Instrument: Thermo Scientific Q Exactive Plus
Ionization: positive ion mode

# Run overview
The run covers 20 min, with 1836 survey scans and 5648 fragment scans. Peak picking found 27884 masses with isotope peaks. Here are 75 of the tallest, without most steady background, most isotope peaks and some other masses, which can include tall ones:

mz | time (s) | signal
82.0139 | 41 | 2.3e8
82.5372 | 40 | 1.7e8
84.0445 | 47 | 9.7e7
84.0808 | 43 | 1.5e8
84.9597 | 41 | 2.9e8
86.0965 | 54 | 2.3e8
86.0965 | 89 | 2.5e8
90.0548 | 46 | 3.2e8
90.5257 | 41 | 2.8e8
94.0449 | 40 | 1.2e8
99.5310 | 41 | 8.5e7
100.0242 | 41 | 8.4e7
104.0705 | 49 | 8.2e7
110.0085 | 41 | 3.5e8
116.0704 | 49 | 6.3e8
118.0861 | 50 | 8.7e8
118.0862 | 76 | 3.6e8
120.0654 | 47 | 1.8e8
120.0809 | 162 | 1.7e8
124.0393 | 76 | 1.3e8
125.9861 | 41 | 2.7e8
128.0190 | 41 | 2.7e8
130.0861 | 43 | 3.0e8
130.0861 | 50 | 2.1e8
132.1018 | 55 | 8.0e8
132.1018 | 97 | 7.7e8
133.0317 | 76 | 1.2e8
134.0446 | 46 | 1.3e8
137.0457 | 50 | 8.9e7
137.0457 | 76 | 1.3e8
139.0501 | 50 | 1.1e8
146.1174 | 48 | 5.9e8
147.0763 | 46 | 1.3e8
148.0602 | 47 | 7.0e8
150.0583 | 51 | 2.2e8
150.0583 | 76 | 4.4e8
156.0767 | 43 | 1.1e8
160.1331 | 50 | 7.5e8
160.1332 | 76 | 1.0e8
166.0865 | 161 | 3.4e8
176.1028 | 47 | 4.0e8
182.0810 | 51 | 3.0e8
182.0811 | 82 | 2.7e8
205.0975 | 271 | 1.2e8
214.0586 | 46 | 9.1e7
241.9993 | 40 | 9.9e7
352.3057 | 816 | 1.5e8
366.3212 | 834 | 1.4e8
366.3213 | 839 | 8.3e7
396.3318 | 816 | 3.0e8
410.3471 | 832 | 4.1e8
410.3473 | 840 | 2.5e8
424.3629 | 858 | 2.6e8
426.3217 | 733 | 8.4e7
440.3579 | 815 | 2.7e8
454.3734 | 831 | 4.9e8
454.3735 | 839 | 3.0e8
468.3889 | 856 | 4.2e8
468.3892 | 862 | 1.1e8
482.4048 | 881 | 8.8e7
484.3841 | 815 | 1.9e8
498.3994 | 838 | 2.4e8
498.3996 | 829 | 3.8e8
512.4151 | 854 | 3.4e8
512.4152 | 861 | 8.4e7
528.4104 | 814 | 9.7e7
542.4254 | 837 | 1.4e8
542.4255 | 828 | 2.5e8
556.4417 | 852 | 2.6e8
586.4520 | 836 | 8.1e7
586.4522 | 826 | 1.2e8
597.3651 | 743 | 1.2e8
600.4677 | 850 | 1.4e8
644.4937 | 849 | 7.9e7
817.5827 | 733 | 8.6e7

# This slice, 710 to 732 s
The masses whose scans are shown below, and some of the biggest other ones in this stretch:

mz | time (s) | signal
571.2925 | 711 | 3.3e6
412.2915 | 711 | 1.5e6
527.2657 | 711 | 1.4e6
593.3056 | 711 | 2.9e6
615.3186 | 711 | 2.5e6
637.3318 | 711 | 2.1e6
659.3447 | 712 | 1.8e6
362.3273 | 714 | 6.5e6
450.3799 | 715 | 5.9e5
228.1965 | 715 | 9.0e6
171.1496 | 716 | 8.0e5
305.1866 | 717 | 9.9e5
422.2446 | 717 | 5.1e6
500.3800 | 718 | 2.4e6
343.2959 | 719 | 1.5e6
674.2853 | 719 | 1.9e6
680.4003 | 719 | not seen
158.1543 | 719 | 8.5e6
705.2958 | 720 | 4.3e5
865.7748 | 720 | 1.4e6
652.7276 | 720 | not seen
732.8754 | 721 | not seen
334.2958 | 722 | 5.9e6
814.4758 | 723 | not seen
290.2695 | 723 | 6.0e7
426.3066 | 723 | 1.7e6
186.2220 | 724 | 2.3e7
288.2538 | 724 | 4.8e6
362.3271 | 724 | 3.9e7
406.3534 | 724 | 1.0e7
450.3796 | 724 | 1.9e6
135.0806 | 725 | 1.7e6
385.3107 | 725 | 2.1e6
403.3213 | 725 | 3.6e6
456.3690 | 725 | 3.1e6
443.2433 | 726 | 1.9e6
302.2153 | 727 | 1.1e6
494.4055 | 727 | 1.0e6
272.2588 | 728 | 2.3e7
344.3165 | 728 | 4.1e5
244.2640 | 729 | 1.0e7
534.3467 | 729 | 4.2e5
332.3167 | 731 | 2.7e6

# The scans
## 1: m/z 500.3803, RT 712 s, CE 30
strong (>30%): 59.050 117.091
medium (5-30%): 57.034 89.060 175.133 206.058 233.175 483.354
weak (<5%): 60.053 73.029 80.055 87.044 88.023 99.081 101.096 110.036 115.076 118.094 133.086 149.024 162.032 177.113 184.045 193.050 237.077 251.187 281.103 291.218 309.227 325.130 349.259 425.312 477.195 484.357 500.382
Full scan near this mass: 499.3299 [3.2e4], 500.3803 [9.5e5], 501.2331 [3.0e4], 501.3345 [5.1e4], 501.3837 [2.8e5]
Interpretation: [M+NH4]+ of C24H50O9; best candidate, uncertain: PPG (8), CC(O)COC(C)COC(C)COC(C)COC(C)COC(C)COC(C)COC(C)CO. Likely class: Organooxygen compounds.
Peak formulas, by exact mass: m/z 57.034 C3H5O+; m/z 59.050 C3H7O+; m/z 89.060 C4H9O2+; m/z 117.091 C6H13O2+; m/z 133.086 C6H13O3+; m/z 175.133 C9H19O3+; m/z 233.175 C12H25O4+; m/z 483.354 C24H51O9+ (loss of NH3); m/z 500.382 precursor
Ranked candidates for C24H50O9 [M+NH4]+: PPG (8), CC(O)COC(C)COC(C)COC(C)COC(C)COC(C)COC(C)COC(C)CO: 0.70; CC(O)COC(C)COC(C)COC(C)COCC(C)OCC(C)OCC(C)OCC(C)O: 0.06; not listed: 0.24

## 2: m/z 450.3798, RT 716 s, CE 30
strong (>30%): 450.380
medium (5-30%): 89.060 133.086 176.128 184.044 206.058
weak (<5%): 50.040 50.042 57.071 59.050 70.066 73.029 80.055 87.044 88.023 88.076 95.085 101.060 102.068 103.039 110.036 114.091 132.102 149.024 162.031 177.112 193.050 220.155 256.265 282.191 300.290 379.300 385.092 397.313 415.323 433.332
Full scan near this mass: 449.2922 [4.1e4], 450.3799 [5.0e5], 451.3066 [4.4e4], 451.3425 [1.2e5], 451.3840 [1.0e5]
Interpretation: Tentatively CCCCCCCCCCCCN(CCOCCOCCO)CCOCCOCCO or a related isomer (C24H51NO6, [M+H]+).
Peak formulas, by exact mass: m/z 57.071 C4H9+; m/z 59.050 C3H7O+; m/z 70.066 C4H8N+; m/z 73.029 C3H5O2+; m/z 87.044 C4H7O2+; m/z 88.076 C4H10NO+; m/z 95.085 C7H11+; m/z 101.060 C5H9O2+; m/z 103.039 C4H7O3+; m/z 110.036 C6H6O2+•; m/z 114.091 C6H12NO+; m/z 132.102 C6H14NO2+; m/z 176.128 C8H18NO3+; m/z 220.155 C10H22NO4+; m/z 256.265 C16H34NO+ (loss of C8H18O5); m/z 282.191 C12H28NO6+ (loss of C12H24); m/z 300.290 C18H38NO2+ (loss of C6H14O4); m/z 450.380 precursor
Ranked candidates for C24H51NO6 [M+H]+: CCCCCCCCCCCCN(CCOCCOCCO)CCOCCOCCO: 0.26; not listed: 0.74

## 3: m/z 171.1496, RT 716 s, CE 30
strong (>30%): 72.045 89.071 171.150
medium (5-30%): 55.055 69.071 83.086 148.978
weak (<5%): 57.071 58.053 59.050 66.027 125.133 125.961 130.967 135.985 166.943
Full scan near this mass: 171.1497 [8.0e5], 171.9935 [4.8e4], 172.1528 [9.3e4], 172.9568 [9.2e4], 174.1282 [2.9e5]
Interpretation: C9H19N2O+; most likely C9H18N2O as [M+H]+. No structure assigned.
Peak formulas, by exact mass: m/z 55.055 C4H7+ (loss of C5H12N2O); m/z 69.071 C5H9+ (loss of C4H10N2O); m/z 72.045 C3H6NO+ (loss of C6H13N); m/z 83.086 C6H11+ (loss of C3H8N2O); m/z 89.071 C3H9N2O+ (loss of C6H10); m/z 171.150 precursor
Ranked candidates for C9H18N2O [M+H]+: 3-Cyclohexyl-1,1-dimethylurea, CN(C)C(=O)NC1CCCCC1: 0.28; not listed: 0.72

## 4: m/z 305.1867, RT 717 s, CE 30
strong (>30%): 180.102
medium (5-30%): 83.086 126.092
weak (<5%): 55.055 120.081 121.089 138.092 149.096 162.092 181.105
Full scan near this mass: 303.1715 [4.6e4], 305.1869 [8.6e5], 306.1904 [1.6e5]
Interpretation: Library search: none. Ranked ion formulas (unconfirmed): C17H25N2O3+ 0.88. If right, neutral C17H24N2O3, [M+H]+. Under C17H25N2O3+: assigned ions: 180.102 C10H14NO2+, 138.092 C8H12NO+, 126.092 C7H12NO+, 83.086 C6H11+.

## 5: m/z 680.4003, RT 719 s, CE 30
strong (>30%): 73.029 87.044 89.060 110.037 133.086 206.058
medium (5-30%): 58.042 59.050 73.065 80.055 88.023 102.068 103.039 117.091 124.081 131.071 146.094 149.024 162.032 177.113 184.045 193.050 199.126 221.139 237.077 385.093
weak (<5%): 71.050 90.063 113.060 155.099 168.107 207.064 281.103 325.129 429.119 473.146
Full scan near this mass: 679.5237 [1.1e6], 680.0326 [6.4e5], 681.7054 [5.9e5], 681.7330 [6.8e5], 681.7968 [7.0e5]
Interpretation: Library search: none. Ranked ion formulas (unconfirmed): C36H58NO11+ 0.50. Small ions: 133.086 C6H13O3+, 131.071 C6H11O3+, 117.091 C6H13O2+, 103.039 C4H7O3+, 89.060 C4H9O2+, 87.044 C4H7O2+, 73.065 C4H9O+, 73.029 C3H5O2+, 59.050 C3H7O+. Often a marker: 133.086 (polyethylene glycol unit), 89.060 (polyethylene glycol unit); isomers are possible.

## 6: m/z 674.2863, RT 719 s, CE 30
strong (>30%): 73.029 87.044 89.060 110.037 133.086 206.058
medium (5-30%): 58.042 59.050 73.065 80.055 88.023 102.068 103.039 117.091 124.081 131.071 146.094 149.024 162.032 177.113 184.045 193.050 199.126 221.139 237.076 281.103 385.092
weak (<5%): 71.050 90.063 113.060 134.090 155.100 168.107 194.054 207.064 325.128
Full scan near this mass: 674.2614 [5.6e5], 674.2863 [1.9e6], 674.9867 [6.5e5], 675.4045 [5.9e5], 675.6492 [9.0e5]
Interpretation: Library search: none. Ranked ion formulas (unconfirmed): C27H48NO18+ 0.42. Small ions: 133.086 C6H13O3+, 131.071 C6H11O3+, 117.091 C6H13O2+, 103.039 C4H7O3+, 89.060 C4H9O2+, 87.044 C4H7O2+, 73.065 C4H9O+, 73.029 C3H5O2+, 59.050 C3H7O+. Often a marker: 133.086 (polyethylene glycol unit), 89.060 (polyethylene glycol unit); isomers are possible.

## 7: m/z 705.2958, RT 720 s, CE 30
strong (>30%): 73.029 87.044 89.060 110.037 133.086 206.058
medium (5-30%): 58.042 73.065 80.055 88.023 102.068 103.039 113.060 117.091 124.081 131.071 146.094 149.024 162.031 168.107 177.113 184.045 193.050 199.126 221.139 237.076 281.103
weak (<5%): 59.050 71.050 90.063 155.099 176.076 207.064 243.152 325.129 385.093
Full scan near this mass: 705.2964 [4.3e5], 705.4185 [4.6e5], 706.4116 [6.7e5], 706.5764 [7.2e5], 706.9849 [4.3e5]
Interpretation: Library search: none. Ranked ion formulas (unconfirmed): C32H49O17+ 0.59. If right, neutral C32H48O17, [M+H]+. Under C32H49O17+: fragment formulas: 385.093 C20H17O8+, 281.103 C14H17O6+, 237.076 C12H13O5+, 221.139 C10H21O5+, 193.050 C10H9O4+, 177.113 C8H17O4+, 149.024 C8H5O3+, 133.086 C6H13O3+, 131.071 C6H11O3+, 117.091 C6H13O2+, 113.060 C6H9O2+, 103.039 C4H7O3+, 89.060 C4H9O2+, 87.044 C4H7O2+, 73.065 C4H9O+, 73.029 C3H5O2+, 59.050 C3H7O+. The spectrum may be mixed.

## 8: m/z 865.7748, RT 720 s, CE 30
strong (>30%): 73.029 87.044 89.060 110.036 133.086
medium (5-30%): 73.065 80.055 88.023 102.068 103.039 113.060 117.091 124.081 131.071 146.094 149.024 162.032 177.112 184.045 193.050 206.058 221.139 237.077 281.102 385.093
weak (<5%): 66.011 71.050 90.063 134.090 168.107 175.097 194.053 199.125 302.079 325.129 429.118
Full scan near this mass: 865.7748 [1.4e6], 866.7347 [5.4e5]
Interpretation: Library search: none. Formula: undetermined. Small ions: 133.086 C6H13O3+, 131.071 C6H11O3+, 117.091 C6H13O2+, 113.060 C6H9O2+, 103.039 C4H7O3+, 89.060 C4H9O2+, 87.044 C4H7O2+, 73.065 C4H9O+, 73.029 C3H5O2+. Often a marker: 133.086 (polyethylene glycol unit), 89.060 (polyethylene glycol unit); isomers are possible.

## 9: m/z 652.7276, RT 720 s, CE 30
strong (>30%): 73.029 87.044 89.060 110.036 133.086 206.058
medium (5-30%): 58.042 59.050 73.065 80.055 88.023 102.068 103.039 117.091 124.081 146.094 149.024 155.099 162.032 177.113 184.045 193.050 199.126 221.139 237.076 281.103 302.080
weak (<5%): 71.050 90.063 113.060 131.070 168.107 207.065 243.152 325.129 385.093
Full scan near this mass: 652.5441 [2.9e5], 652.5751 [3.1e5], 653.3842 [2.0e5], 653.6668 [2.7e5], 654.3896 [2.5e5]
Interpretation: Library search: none. Formula: undetermined. Small ions: 133.086 C6H13O3+, 117.091 C6H13O2+, 103.039 C4H7O3+, 89.060 C4H9O2+, 87.044 C4H7O2+, 73.065 C4H9O+, 73.029 C3H5O2+, 59.050 C3H7O+. Often a marker: 133.086 (polyethylene glycol unit), 89.060 (polyethylene glycol unit); isomers are possible.

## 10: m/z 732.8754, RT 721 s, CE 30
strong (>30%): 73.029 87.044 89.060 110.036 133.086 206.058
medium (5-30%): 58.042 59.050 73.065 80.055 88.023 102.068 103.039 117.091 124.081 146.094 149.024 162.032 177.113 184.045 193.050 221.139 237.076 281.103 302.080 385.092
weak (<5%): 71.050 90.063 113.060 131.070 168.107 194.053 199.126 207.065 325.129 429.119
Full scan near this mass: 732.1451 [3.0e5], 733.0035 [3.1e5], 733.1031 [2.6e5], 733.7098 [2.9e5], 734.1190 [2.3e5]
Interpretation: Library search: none. Formula: undetermined. Small ions: 133.086 C6H13O3+, 117.091 C6H13O2+, 103.039 C4H7O3+, 89.060 C4H9O2+, 87.044 C4H7O2+, 73.065 C4H9O+, 73.029 C3H5O2+, 59.050 C3H7O+. Often a marker: 133.086 (polyethylene glycol unit), 89.060 (polyethylene glycol unit); isomers are possible.

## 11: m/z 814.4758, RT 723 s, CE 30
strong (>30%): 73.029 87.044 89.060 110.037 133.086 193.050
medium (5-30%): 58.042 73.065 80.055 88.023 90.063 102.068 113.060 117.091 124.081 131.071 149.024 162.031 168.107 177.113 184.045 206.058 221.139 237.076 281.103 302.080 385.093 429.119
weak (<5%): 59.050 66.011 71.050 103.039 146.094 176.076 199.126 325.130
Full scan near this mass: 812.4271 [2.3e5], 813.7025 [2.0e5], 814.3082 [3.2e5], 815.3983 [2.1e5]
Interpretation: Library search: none. Formula: undetermined. Small ions: 133.086 C6H13O3+, 131.071 C6H11O3+, 117.091 C6H13O2+, 113.060 C6H9O2+, 89.060 C4H9O2+, 87.044 C4H7O2+, 73.065 C4H9O+, 73.029 C3H5O2+. Often a marker: 133.086 (polyethylene glycol unit), 89.060 (polyethylene glycol unit); isomers are possible.

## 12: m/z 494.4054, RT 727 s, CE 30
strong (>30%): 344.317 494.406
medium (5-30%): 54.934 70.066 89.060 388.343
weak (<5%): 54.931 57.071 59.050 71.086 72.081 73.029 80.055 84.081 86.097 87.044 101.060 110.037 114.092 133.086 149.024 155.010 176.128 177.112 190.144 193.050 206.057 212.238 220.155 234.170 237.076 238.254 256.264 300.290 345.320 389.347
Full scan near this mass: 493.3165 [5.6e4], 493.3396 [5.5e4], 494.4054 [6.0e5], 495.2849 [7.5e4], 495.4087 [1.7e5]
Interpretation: C26H56NO7+; most likely C26H55NO7 as [M+H]+. No structure assigned.
Peak formulas, by exact mass: m/z 59.050 C3H7O+; m/z 70.066 C4H8N+; m/z 72.081 C4H10N+; m/z 73.029 C3H5O2+; m/z 84.081 C5H10N+; m/z 86.097 C5H12N+; m/z 101.060 C5H9O2+; m/z 114.092 C6H12NO+; m/z 176.128 C8H18NO3+; m/z 190.144 C9H20NO3+; m/z 212.238 C14H30N+; m/z 238.254 C16H32N+; m/z 300.290 C18H38NO2+ (loss of C8H18O5); m/z 344.317 C20H42NO3+ (loss of C6H14O4); m/z 388.343 C22H46NO4+ (loss of C4H10O3); m/z 494.406 precursor
Ranked candidates for C26H55NO7 [M+H]+: CCCCCCCCCCCCN(CCOCCOCCO)CCOCCOCCOCCO (in silico): 0.22; not listed: 0.78

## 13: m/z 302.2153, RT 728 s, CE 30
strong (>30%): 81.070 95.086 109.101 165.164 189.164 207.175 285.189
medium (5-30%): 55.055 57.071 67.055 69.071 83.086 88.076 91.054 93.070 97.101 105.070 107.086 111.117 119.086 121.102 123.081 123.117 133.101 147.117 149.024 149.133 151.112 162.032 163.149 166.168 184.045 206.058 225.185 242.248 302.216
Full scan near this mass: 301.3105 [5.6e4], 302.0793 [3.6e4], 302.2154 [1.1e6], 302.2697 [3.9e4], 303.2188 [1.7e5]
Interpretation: The ion is C16H32NO2S+.
Peak formulas, by exact mass: m/z 55.055 C4H7+; m/z 57.071 C4H9+; m/z 67.055 C5H7+; m/z 69.071 C5H9+; m/z 81.070 C6H9+; m/z 83.086 C6H11+; m/z 88.076 C4H10NO+; m/z 91.054 C7H7+; m/z 93.070 C7H9+; m/z 95.086 C7H11+; m/z 97.101 C7H13+; m/z 105.070 C8H9+; m/z 107.086 C8H11+; m/z 109.101 C8H13+ (loss of C8H19NO2S); m/z 111.117 C8H15+ (loss of C8H17NO2S); m/z 119.086 C9H11+; m/z 121.102 C9H13+; m/z 123.081 C8H11O+; m/z 123.117 C9H15+ (loss of C7H17NO2S); m/z 133.101 C10H13+; m/z 147.117 C11H15+; m/z 149.133 C11H17+; m/z 151.112 C10H15O+; m/z 163.149 C12H19+; m/z 165.164 C12H21+ (loss of C4H11NO2S); m/z 189.164 C14H21+; m/z 207.175 C14H23O+; m/z 225.185 C14H25O2+ (loss of C2H7NS); m/z 242.248 C15H32NO+ (loss of COS); m/z 285.189 C16H29O2S+ (loss of NH3); m/z 302.216 precursor

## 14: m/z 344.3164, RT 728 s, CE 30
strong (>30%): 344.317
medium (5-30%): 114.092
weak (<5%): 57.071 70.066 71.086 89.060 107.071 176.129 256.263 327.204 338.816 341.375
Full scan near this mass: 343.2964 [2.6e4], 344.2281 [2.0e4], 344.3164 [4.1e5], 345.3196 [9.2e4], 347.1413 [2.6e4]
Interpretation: Elutes with scan 12, which has this ion among its fragments, so it may be a piece broken off in the ion source. Going by this scan only: The ion is C20H42NO3+.
Peak formulas, by exact mass: m/z 57.071 C4H9+; m/z 70.066 C4H8N+; m/z 71.086 C5H11+; m/z 107.071 C4H11O3+; m/z 114.092 C6H12NO+; m/z 176.129 C8H18NO3+ (loss of C12H24); m/z 256.263 C16H34NO+ (loss of C4H8O2); m/z 344.317 precursor

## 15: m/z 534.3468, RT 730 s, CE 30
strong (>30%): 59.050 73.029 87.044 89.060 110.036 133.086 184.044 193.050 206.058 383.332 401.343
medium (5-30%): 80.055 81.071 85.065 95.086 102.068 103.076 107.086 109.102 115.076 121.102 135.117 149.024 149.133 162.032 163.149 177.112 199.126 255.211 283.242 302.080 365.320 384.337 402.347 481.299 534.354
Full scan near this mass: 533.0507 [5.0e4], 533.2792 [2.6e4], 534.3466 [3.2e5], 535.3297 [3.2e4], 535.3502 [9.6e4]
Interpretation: C27H52NO7S+; most likely C27H48O7S as [M+NH4]+. No structure assigned. A better scan would help confirm this.
Peak formulas, by exact mass: m/z 59.050 C3H7O+; m/z 73.029 C3H5O2+; m/z 81.071 C6H9+; m/z 85.065 C5H9O+; m/z 87.044 C4H7O2+; m/z 95.086 C7H11+; m/z 103.076 C5H11O2+; m/z 107.086 C8H11+; m/z 109.102 C8H13+; m/z 110.036 C6H6O2+•; m/z 115.076 C6H11O2+; m/z 121.102 C9H13+; m/z 135.117 C10H15+; m/z 149.024 C8H5O3+; m/z 149.133 C11H17+; m/z 162.032 C9H6O3+•; m/z 163.149 C12H19+; m/z 193.050 C10H9O4+; m/z 206.058 C11H10O4+•; m/z 255.211 C19H27+; m/z 283.242 C21H31+; m/z 481.299 C27H45O5S+ (loss of 2 H2O + NH3)

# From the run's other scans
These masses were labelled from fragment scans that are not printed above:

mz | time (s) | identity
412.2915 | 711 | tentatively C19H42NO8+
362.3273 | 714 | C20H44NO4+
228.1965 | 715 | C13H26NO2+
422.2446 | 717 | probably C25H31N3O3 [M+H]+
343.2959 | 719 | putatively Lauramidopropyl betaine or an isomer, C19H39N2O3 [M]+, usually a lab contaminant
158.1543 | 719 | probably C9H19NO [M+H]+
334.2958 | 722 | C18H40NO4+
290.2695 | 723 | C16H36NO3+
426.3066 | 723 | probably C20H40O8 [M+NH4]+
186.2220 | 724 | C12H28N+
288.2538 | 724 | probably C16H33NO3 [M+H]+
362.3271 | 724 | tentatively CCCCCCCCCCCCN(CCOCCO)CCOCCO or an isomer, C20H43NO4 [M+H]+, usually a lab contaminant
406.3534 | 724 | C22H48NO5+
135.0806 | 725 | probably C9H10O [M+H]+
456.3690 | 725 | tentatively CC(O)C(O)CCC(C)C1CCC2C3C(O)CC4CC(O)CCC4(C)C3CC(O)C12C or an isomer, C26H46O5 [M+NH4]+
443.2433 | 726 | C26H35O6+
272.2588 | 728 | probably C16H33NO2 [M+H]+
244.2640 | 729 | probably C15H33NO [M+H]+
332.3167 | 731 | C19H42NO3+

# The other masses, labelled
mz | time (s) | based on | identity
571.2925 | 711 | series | likely an ethoxylated polymer, one of a series with steps of C2H4O
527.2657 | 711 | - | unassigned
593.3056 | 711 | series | likely an ethoxylated polymer, one of a series with steps of C2H4O
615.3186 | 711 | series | likely an ethoxylated polymer, one of a series with steps of C2H4O
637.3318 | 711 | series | likely an ethoxylated polymer, one of a series with steps of C2H4O
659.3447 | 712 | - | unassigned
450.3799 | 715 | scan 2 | tentatively CCCCCCCCCCCCN(CCOCCOCCO)CCOCCOCCO or an isomer, C24H51NO6 [M+H]+, usually a lab contaminant
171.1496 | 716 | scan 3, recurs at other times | probably C9H18N2O [M+H]+ (perhaps background, or a peak's tail)
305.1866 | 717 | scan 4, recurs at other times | unassigned (perhaps background, or a peak's tail)
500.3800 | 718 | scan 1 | tentatively PPG (8), C24H50O9 [M+NH4]+, usually a lab contaminant
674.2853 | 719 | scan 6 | unassigned
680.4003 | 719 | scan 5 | unassigned
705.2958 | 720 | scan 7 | unassigned
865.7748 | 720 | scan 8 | unassigned
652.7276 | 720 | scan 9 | unassigned
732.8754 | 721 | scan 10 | unassigned
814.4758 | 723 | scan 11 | unassigned
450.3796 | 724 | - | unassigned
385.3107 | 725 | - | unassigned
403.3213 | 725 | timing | probably [M+H-2H2O]+ of the molecule that gives 456.3690 (C26H46O5)
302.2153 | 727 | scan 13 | C16H32NO2S+
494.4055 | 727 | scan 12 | probably C26H55NO7 [M+H]+
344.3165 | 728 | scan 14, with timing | C20H42NO3+, probably an in-source fragment of the molecule that gives 494.4055 (C26H55NO7)
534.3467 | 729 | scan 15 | probably C27H48O7S [M+NH4]+

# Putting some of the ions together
- At 725 s, 2 masses probably come from one molecule, tentatively CC(O)C(O)CCC(C)C1CCC2C3C(O)CC4CC(O)CCC4(C)C3CC(O)C12C or an isomer (C26H46O5): 456.3690 [M+NH4]+ and 403.3213 [M+H-2H2O]+.
- At 727 s, 2 masses probably come from one molecule, C26H55NO7: 494.4055 [M+H]+ and 344.3165 fragment.